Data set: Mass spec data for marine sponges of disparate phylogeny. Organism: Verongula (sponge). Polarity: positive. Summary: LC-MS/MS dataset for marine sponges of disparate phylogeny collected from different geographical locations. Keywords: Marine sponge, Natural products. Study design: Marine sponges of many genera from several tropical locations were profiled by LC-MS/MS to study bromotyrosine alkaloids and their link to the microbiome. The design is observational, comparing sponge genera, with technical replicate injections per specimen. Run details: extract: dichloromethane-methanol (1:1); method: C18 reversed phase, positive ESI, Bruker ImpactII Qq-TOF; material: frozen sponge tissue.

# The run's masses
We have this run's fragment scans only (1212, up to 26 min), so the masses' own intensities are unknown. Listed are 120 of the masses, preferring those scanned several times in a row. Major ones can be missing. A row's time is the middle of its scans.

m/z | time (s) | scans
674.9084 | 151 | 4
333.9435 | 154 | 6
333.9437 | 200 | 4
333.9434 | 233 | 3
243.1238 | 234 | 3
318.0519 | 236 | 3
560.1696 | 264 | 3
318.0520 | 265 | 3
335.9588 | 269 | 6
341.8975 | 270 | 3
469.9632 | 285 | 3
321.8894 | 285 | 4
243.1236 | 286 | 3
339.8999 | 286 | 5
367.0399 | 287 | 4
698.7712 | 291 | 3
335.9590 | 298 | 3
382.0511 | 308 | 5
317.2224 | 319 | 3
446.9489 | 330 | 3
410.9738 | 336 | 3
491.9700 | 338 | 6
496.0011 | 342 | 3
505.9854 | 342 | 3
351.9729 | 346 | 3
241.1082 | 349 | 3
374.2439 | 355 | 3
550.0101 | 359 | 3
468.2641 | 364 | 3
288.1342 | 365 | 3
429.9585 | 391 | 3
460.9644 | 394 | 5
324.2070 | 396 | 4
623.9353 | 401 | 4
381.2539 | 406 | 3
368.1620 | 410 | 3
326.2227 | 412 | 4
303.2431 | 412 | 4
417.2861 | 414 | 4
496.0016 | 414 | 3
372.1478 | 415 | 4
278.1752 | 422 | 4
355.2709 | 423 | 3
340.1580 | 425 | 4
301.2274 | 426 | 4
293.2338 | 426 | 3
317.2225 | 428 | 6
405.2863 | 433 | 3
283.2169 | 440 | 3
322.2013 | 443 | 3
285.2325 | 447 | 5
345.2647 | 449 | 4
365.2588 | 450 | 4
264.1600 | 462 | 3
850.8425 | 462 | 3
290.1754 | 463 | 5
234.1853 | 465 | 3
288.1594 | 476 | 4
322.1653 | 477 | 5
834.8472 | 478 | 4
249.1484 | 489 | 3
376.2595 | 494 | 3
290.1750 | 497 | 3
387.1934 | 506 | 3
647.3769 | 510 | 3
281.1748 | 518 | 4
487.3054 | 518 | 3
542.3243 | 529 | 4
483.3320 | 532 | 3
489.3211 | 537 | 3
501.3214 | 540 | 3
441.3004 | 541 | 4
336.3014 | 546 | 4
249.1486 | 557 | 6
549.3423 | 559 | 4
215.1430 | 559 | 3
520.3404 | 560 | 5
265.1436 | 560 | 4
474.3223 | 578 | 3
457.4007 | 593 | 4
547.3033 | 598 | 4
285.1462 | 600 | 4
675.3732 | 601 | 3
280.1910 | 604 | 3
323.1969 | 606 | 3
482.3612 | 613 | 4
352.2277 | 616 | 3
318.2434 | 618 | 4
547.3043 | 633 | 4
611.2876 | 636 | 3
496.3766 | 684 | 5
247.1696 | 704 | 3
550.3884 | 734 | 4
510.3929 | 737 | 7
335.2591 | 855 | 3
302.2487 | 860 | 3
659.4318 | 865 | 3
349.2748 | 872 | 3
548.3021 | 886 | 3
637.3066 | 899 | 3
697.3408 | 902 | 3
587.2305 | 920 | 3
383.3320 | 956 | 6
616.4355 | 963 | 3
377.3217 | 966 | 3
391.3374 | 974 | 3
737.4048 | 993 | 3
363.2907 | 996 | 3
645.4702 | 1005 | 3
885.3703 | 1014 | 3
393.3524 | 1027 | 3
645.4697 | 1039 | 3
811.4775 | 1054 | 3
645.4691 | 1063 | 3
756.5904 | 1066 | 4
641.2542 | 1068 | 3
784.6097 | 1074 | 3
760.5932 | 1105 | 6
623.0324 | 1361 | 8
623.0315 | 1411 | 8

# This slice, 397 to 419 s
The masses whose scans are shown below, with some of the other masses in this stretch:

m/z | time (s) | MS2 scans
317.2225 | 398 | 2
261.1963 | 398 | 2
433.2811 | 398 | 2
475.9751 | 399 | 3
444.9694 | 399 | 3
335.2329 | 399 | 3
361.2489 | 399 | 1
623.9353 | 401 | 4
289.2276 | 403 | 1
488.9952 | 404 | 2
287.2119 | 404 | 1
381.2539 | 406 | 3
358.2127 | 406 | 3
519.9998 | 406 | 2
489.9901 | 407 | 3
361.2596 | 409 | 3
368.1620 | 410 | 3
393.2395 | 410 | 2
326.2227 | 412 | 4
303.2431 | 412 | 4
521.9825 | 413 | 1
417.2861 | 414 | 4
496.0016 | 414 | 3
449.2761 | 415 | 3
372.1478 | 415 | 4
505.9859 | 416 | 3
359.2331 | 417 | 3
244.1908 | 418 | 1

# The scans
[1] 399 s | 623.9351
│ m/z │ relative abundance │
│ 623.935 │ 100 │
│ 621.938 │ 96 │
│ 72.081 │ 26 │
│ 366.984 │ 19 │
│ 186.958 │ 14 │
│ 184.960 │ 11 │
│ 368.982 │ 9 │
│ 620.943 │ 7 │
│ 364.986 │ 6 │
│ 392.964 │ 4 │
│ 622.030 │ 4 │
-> Reads as inorganic or metal-containing ion. Confidence 0.80.

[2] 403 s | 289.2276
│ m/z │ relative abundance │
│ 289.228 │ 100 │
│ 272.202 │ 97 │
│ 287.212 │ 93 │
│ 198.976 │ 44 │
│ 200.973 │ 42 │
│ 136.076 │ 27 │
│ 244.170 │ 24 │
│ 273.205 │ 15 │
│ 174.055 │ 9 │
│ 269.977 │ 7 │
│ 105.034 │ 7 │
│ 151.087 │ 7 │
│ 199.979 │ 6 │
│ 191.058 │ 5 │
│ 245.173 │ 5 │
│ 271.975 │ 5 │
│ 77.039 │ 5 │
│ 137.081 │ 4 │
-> C18H29N2O+; most likely C18H28N2O as [M+H]+. No structure assigned.

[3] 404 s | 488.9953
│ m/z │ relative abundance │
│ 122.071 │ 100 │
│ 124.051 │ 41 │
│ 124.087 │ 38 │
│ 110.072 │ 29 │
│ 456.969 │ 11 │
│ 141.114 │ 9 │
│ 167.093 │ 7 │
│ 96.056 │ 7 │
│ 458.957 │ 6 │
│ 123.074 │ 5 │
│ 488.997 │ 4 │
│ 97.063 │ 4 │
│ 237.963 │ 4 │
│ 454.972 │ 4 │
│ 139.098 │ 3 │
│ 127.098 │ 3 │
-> Neutral losses: CH4O to 456.969. Low-mass fragments fit 141.114 C6H13N4+, 124.087 C6H10N3+, 124.051 C5H6N3O+, 122.071 C6H8N3+, 110.072 C5H8N3+, 96.056 C4H6N3+.

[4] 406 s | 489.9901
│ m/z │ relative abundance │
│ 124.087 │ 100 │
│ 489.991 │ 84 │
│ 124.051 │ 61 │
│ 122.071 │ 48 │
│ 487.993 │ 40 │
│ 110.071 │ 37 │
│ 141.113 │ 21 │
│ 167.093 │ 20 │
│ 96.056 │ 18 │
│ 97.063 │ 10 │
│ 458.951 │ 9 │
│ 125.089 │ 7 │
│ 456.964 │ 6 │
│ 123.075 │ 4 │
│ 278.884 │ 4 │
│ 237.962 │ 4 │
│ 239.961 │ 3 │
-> Low-mass fragments fit 141.113 C6H13N4+, 124.087 C6H10N3+, 124.051 C5H6N3O+, 122.071 C6H8N3+, 110.071 C5H8N3+, 96.056 C4H6N3+.

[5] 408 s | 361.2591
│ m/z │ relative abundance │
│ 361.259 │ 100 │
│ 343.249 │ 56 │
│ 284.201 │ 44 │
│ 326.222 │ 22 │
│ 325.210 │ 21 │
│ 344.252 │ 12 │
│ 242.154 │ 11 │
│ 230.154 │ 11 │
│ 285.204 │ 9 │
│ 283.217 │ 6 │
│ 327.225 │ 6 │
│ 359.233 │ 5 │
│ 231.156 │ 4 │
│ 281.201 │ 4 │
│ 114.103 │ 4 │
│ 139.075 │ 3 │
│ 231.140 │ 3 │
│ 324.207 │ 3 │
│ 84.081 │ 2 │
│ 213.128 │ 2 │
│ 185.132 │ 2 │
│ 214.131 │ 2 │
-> C20H33N4O2+; most likely C20H32N4O2 as [M+H]+. No structure assigned. Confidence 0.81.
Peaks:
84.081 C5H10N+
114.103 C5H12N3+
139.075 C8H11O2+
213.128 C15H17O+
230.154 C15H20NO+
231.140 C15H19O2+
242.154 C16H20NO+
281.201 C19H25N2+
283.217 C19H27N2+ (CH6N2O2 lost)
284.201 C19H26NO+ (CH7N3O lost)
326.222 C20H28N3O+ (H2O + NH3 lost)
343.249 C20H31N4O+ (H2O lost)
361.259 C20H33N4O2+ precursor
Structure candidates for C20H32N4O2 [M+H]+, most likely first:
C=C1CCCC2(C)CC3(O)C(=C(C)C(=O)N3CCCCNC(=N)N)CC12 (in silico) 0.07
CC1=CC2CC3(O)C(=CC(=O)N3CCCCNC(=N)N)C(C)(C)C2CC1 (in silico) 0.03
something else 0.90

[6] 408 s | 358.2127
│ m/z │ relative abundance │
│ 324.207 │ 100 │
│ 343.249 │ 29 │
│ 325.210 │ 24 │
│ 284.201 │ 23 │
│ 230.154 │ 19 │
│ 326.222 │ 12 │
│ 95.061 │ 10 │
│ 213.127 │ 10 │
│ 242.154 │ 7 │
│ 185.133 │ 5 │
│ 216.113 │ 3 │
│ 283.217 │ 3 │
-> Ranked ion formulas (unconfirmed): C20H28N3O3+ 0.38. Low-mass fragments fit 95.061 C5H7N2+.

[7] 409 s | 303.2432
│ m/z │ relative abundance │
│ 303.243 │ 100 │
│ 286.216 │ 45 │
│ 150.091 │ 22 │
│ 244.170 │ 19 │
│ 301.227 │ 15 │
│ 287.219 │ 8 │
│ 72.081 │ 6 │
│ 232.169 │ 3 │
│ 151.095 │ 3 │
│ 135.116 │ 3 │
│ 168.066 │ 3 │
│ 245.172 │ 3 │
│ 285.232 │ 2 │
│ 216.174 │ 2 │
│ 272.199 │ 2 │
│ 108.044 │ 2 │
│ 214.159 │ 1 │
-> C19H31N2O+; most likely C19H30N2O as [M+H]+. No structure assigned. Confidence 0.81.
Peaks:
72.081 C4H10N+
135.116 C10H15+
150.091 C9H12NO+
216.174 C15H22N+ (C4H9NO lost)
232.169 C15H22NO+ (C4H9N lost)
244.170 C16H22NO+ (C3H9N lost)
285.232 C19H29N2+ (H2O lost)
286.216 C19H28NO+ (NH3 lost)
303.243 C19H31N2O+ precursor

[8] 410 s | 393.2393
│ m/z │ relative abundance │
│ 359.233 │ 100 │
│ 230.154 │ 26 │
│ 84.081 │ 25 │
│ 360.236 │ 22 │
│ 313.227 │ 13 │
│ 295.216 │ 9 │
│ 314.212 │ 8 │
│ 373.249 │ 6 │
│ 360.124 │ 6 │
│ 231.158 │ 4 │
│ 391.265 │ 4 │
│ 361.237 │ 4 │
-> Ranked ion formulas (unconfirmed): C21H33N2O5+ 0.64. Assuming C21H33N2O5+: assigned product ions: 314.212 C20H28NO2+, 313.227 C20H29N2O+, 295.216 C20H27N2+, 230.154 C15H20NO+, 84.081 C5H10N+.

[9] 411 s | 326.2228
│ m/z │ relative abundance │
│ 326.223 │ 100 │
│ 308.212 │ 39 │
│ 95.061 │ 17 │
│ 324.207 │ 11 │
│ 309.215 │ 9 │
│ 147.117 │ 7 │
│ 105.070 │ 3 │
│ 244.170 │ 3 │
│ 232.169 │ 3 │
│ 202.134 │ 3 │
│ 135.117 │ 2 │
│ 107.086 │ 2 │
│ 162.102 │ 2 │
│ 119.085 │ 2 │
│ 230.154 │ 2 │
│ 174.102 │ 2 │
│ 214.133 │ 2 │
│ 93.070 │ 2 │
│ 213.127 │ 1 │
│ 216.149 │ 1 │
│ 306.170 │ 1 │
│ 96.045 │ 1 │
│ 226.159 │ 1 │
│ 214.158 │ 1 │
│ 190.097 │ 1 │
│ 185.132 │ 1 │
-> Tentative composition C20H28N3O+. Confidence 0.81.
Peaks:
95.061 C5H7N2+
105.070 C8H9+
107.086 C8H11+
119.085 C9H11+
135.117 C10H15+
147.117 C11H15+
162.102 C9H12N3+
174.102 C10H12N3+
202.134 C12H16N3+
230.154 C15H20NO+ (C5H8N2 lost)
232.169 C15H22NO+ (C5H6N2 lost)
244.170 C16H22NO+ (C4H6N2 lost)
308.212 C20H26N3+ (H2O lost)
326.223 C20H28N3O+ precursor

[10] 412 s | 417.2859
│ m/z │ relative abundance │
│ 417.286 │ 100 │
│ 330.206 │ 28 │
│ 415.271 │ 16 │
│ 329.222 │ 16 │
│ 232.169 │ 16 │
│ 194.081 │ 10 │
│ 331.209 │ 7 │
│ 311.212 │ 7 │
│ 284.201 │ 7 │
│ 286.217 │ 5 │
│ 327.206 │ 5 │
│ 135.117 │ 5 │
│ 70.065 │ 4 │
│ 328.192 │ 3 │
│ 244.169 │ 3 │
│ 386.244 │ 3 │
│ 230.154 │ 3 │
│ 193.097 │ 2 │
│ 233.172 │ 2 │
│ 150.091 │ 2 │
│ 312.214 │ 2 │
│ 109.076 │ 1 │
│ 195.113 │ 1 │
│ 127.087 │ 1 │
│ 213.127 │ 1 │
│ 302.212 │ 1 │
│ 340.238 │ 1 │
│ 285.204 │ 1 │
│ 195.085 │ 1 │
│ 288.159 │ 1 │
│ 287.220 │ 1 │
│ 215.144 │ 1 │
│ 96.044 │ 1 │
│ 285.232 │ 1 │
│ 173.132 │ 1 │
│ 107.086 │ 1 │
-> Tentative composition C23H37N4O3+. Confidence 0.70.
Peaks:
70.065 C4H8N+
109.076 C6H9N2+
127.087 C6H11N2O+
135.117 C10H15+
150.091 C9H12NO+
193.097 C10H13N2O2+
195.113 C10H15N2O2+
213.127 C15H17O+
230.154 C15H20NO+
232.169 C15H22NO+
244.169 C16H22NO+
284.201 C19H26NO+
286.217 C19H28NO+
302.212 C19H28NO2+
311.212 C20H27N2O+
327.206 C20H27N2O2+ (C3H10N2O lost)
328.192 C20H26NO3+ (C3H11N3 lost)
329.222 C20H29N2O2+ (C3H8N2O lost)
330.206 C20H28NO3+ (C3H9N3 lost)
340.238 C21H30N3O+ (C2H7NO2 lost)
386.244 C22H32N3O3+ (CH5N lost)
417.286 C23H37N4O3+ precursor

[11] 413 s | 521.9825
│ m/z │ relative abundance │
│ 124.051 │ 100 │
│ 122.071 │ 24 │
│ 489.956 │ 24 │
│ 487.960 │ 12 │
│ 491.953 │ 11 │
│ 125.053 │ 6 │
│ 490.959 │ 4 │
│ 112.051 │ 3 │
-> Neutral losses: CH4O to 489.956. Low-mass fragments fit 124.051 C5H6N3O+, 122.071 C6H8N3+.

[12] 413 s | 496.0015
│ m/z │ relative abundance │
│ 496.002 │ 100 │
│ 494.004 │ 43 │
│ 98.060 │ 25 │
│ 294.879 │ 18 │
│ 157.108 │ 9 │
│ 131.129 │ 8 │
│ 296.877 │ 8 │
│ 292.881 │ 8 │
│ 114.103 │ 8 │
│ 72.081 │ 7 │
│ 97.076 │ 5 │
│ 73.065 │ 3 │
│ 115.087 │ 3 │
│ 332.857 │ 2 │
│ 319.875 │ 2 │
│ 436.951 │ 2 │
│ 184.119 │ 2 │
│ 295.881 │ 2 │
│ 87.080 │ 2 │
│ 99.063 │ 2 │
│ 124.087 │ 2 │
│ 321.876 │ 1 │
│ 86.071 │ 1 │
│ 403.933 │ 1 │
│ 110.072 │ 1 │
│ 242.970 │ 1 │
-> Low-mass fragments fit 157.108 C6H13N4O+, 131.129 C5H15N4+, 115.087 C5H11N2O+, 114.103 C5H12N3+, 97.076 C5H9N2+, 73.065 C4H9O+, 72.081 C4H10N+.

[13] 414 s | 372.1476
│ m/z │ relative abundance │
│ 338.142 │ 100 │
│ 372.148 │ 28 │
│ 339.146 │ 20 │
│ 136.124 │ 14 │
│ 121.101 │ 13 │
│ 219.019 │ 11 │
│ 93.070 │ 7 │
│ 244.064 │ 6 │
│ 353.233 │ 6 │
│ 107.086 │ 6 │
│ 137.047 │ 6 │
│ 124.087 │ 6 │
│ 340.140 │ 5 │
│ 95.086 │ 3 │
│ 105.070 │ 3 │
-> Ranked ion formulas (unconfirmed): C20H23ClN3O2+ 0.50. Low-mass fragments fit 124.087 C6H10N3+, 121.101 C9H13+, 107.086 C8H11+, 93.070 C7H9+.

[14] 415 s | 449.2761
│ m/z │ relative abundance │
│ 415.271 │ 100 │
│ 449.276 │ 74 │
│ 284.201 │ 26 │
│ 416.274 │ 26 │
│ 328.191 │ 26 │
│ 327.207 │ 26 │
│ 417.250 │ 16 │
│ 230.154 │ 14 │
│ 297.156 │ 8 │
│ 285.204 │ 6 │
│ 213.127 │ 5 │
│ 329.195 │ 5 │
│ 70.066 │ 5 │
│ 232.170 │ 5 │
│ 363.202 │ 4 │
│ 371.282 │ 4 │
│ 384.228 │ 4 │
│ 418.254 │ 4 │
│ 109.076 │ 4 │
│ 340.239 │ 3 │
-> Ranked ion formulas (unconfirmed): C23H37N4O5+ 0.37. Neutral losses: CH4O to 417.250.

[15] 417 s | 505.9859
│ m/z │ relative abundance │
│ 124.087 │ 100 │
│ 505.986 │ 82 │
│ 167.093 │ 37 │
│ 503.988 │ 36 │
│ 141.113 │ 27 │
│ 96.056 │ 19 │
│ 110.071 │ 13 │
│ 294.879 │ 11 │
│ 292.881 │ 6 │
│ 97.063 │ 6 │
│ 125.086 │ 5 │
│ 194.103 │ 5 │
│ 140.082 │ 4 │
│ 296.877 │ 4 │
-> Low-mass fragments fit 141.113 C6H13N4+, 124.087 C6H10N3+, 110.071 C5H8N3+, 96.056 C4H6N3+.

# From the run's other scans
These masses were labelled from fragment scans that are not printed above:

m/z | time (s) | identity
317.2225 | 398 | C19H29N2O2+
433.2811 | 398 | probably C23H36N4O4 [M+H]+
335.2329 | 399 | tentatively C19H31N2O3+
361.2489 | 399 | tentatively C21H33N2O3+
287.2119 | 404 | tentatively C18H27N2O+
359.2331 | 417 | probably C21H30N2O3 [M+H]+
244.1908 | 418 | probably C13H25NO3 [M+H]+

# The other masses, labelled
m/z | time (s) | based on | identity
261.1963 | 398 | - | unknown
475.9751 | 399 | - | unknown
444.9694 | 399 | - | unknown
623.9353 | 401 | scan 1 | probably an inorganic or metal-containing ion
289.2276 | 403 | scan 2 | probably C18H28N2O [M+H]+
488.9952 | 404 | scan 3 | unknown
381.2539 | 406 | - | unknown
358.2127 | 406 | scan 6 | unknown
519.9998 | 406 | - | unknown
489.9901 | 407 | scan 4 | unknown
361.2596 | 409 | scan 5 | probably C20H32N4O2 [M+H]+
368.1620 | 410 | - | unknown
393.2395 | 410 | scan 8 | unknown
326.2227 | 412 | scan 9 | tentatively C20H28N3O+
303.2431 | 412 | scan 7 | probably C19H30N2O [M+H]+
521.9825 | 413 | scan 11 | unknown
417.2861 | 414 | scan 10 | tentatively C23H37N4O3+
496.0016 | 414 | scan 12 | unknown
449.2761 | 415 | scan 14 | unknown
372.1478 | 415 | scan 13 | unknown
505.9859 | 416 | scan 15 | unknown